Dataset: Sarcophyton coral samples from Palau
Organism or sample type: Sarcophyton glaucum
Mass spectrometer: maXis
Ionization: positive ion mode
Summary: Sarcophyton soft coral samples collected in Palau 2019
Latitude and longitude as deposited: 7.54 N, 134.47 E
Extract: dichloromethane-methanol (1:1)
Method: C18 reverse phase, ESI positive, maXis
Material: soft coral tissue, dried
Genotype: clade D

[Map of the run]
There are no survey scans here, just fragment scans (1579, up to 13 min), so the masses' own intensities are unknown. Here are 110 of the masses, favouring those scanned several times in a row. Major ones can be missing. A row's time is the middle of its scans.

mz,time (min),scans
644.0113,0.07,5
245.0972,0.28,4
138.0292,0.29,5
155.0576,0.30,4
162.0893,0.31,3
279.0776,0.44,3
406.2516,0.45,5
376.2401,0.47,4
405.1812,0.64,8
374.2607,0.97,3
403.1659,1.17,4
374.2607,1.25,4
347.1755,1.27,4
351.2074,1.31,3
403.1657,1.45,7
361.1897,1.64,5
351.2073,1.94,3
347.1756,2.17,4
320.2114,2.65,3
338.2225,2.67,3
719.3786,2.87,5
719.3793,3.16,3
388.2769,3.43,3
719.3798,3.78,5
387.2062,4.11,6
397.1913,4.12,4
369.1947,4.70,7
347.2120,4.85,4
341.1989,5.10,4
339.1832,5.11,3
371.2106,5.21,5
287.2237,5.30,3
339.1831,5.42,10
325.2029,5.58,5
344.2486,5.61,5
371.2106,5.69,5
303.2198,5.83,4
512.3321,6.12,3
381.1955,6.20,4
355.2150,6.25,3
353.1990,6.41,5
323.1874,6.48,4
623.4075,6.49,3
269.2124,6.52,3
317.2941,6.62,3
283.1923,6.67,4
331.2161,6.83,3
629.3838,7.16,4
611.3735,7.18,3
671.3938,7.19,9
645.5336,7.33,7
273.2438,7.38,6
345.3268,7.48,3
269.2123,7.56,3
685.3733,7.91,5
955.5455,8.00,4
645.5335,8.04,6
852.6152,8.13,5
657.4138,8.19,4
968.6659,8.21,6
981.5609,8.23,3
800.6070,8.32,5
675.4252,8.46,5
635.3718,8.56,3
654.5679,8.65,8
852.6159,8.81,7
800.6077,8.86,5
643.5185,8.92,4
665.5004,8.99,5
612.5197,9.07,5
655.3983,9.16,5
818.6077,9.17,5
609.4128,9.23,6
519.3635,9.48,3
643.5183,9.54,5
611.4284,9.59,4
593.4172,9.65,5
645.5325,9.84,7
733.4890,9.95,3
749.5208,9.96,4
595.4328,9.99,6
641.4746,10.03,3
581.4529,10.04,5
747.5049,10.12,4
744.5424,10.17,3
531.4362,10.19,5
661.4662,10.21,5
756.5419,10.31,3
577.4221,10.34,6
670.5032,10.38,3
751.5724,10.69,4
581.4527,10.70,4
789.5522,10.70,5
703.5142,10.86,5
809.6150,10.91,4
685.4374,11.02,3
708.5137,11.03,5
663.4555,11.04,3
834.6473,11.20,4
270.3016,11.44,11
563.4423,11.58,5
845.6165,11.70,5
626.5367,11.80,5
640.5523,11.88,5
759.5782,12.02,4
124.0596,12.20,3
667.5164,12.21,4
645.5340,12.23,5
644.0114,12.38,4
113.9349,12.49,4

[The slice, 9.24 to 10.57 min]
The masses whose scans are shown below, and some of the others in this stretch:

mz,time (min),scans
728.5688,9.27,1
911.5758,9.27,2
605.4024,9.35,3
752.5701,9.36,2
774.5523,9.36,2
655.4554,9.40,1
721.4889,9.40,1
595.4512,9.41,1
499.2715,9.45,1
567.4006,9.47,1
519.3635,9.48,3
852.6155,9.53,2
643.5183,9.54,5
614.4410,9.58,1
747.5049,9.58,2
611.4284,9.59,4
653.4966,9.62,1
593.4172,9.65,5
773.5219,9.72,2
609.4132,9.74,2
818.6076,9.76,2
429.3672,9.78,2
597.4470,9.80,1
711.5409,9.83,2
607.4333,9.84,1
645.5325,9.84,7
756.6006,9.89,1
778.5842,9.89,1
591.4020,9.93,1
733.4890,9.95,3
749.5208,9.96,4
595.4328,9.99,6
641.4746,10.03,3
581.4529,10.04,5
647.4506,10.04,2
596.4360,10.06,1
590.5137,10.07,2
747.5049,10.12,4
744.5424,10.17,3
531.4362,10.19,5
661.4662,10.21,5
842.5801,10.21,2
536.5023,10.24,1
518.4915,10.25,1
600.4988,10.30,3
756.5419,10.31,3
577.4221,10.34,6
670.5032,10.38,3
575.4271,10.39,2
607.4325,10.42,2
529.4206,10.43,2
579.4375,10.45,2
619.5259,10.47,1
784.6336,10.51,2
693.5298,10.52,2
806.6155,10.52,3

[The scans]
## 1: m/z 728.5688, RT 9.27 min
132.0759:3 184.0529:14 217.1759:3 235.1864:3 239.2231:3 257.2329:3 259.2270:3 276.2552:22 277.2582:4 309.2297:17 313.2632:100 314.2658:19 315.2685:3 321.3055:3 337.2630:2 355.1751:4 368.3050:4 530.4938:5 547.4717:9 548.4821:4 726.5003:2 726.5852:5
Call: Best ion formula, uncertain: C41H78NO9+.

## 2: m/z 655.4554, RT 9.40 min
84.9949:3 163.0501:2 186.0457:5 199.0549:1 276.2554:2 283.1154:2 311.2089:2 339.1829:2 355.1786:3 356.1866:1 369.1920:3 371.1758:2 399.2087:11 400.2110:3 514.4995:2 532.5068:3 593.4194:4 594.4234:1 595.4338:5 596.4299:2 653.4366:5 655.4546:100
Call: Precursor loses C2H4O2 to 595.4338.

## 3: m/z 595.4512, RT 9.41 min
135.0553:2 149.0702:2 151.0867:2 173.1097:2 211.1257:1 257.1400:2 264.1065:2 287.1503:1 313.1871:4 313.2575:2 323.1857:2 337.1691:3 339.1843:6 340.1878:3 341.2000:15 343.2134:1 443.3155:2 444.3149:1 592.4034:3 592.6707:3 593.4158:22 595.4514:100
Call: Fragments with one fitting formula: 151.0867 C8H11N2O+.

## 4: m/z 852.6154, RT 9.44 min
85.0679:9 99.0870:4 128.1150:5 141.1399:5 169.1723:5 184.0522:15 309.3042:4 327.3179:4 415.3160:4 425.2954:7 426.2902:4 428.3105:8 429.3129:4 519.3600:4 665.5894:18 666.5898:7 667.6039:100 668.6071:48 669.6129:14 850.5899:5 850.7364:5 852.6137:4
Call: Best ion formula, uncertain: C48H87NO9P+. Confidence 0.52.
Annotated peaks: 667.6039 C45H79O3+ | 852.6137 precursor

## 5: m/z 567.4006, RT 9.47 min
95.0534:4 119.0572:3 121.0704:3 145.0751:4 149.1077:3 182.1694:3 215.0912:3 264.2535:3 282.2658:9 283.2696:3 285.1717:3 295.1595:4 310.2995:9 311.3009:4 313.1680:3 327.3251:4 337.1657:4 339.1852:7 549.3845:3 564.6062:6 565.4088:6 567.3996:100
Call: Fragments with one fitting formula: 149.1077 C9H13N2+.

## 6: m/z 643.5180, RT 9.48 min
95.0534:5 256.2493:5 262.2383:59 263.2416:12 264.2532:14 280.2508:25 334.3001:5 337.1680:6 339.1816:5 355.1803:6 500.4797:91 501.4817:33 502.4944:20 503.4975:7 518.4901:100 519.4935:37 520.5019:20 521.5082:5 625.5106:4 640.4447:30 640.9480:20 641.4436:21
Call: Best ion formula, uncertain: C36H72N2O5P+. Another ion of the same compound would help confirm this.

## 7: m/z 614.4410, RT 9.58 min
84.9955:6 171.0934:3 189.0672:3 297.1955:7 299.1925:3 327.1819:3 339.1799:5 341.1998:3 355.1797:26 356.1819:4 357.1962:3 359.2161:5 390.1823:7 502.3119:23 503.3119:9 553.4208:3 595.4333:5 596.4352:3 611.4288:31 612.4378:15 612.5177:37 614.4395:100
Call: Unknown.

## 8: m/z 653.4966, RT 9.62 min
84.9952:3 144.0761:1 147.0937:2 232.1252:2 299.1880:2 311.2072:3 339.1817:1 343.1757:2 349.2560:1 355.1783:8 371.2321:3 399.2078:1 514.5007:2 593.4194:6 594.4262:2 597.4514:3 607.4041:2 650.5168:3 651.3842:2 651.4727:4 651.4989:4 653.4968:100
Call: No confident match or formula.

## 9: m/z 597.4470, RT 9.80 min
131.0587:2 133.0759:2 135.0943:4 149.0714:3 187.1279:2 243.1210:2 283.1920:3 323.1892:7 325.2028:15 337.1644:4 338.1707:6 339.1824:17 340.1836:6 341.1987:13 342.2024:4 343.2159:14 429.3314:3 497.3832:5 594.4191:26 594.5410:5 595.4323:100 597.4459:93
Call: Tentative formulas, best first: C33H61N2O7+ 0.42.

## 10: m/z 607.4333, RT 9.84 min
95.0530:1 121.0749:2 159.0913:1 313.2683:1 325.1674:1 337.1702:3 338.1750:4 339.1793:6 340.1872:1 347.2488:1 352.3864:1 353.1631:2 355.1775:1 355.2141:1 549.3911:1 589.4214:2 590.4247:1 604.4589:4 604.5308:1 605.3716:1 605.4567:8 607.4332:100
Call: Precursor loses H2O to 589.4214.

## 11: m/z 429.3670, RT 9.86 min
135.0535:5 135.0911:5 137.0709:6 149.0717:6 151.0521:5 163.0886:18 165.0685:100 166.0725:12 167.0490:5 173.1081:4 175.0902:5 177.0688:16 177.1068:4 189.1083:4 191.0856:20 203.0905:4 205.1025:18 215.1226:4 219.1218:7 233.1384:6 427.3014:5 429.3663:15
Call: Fragments with one fitting formula: 137.0709 C7H9N2O+, 135.0911 C8H11N2+.

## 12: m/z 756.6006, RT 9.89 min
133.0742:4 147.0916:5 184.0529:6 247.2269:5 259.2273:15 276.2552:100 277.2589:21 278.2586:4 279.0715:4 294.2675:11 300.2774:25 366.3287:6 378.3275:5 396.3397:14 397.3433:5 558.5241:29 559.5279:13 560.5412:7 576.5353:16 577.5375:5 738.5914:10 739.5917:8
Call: Best ion formula, uncertain: C43H82NO9+. This scan alone may not settle the call.

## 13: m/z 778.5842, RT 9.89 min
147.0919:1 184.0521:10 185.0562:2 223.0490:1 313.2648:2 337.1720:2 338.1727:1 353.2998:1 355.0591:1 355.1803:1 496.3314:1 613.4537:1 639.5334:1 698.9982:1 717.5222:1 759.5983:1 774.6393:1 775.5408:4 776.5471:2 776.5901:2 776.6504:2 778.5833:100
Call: Best ion formula, uncertain: C43H81NNaO9+. Another ion of the same compound would help confirm this.

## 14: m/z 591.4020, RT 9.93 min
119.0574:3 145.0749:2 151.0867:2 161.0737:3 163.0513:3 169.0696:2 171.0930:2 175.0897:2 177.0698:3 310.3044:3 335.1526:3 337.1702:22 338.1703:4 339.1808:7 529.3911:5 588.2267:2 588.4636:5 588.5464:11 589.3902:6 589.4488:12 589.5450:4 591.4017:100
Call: Fragments with one fitting formula: 151.0867 C8H11N2O+.

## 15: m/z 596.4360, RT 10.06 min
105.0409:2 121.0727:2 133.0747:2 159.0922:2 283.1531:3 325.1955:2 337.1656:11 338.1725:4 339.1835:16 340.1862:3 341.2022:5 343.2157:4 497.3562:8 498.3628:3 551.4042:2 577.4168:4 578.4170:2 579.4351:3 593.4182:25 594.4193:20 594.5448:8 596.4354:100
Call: No confident match or formula.

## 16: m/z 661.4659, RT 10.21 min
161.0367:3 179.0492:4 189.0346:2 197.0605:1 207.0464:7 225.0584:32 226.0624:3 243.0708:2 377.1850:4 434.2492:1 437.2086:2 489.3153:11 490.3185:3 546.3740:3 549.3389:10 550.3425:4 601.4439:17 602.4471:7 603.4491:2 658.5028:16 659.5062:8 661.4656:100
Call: Best ion formula, uncertain: C37H66NaO8+.

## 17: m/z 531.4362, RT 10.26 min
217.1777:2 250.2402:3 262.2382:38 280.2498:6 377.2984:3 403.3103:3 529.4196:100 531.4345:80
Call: Tentative formulas, best first: C29H59N2O6+ 0.40.

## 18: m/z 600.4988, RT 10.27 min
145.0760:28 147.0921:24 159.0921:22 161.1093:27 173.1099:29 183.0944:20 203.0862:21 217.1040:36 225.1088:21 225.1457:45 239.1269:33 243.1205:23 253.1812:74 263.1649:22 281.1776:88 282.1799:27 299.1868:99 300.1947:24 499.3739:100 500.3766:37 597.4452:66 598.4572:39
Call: Unknown.

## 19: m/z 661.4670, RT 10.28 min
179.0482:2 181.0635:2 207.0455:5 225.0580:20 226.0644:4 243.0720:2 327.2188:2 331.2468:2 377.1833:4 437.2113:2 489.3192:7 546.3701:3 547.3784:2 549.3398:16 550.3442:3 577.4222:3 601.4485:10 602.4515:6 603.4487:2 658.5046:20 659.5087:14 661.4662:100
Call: Best ion formula, uncertain: C37H66NaO8+.

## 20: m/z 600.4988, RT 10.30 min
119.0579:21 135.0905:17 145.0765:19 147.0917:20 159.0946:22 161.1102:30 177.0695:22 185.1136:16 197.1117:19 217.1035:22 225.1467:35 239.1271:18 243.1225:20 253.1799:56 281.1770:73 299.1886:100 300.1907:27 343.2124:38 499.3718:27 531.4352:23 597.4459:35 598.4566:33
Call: No annotation.

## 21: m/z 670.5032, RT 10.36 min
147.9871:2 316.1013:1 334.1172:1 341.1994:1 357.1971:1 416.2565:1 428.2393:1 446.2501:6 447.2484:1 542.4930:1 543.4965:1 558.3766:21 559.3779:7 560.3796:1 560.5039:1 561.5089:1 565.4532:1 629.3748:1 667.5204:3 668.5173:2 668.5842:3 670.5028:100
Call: Tentative formulas, best first: C34H73NO9P+ 0.18.

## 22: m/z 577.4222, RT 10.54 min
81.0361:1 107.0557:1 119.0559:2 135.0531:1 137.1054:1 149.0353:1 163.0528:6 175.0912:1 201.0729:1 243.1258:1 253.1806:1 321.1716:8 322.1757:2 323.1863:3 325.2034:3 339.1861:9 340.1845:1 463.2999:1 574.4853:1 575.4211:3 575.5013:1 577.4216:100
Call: Unassigned.

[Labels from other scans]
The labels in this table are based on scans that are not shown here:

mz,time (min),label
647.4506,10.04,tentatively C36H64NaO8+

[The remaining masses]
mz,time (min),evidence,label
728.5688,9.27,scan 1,tentatively C41H78NO9+
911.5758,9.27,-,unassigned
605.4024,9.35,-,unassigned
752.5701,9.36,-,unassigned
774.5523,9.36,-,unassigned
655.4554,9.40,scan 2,unassigned
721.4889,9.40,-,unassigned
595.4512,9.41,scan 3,unassigned
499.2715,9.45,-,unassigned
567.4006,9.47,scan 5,unassigned
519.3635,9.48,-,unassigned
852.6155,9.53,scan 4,tentatively C48H87NO9P+
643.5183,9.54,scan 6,tentatively C36H72N2O5P+
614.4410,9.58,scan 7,unassigned
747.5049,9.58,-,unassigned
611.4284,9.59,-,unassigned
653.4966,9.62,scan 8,unassigned
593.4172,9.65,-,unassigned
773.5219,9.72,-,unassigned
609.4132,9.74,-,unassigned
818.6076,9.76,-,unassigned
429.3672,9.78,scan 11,unassigned
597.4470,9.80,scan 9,unassigned
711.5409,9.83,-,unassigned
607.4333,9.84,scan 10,unassigned
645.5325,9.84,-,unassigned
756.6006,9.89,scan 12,tentatively C43H82NO9+
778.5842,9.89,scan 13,tentatively C43H81NNaO9+
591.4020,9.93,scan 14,unassigned
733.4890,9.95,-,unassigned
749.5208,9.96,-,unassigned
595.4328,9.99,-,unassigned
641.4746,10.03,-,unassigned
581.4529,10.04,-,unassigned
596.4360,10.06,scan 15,unassigned
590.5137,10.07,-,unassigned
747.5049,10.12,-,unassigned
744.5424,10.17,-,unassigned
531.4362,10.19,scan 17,unassigned
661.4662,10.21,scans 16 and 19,tentatively C37H66NaO8+
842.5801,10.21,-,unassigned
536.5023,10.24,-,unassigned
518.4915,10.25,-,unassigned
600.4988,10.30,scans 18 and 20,unassigned
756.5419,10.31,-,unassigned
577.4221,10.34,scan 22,unassigned
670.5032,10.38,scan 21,unassigned
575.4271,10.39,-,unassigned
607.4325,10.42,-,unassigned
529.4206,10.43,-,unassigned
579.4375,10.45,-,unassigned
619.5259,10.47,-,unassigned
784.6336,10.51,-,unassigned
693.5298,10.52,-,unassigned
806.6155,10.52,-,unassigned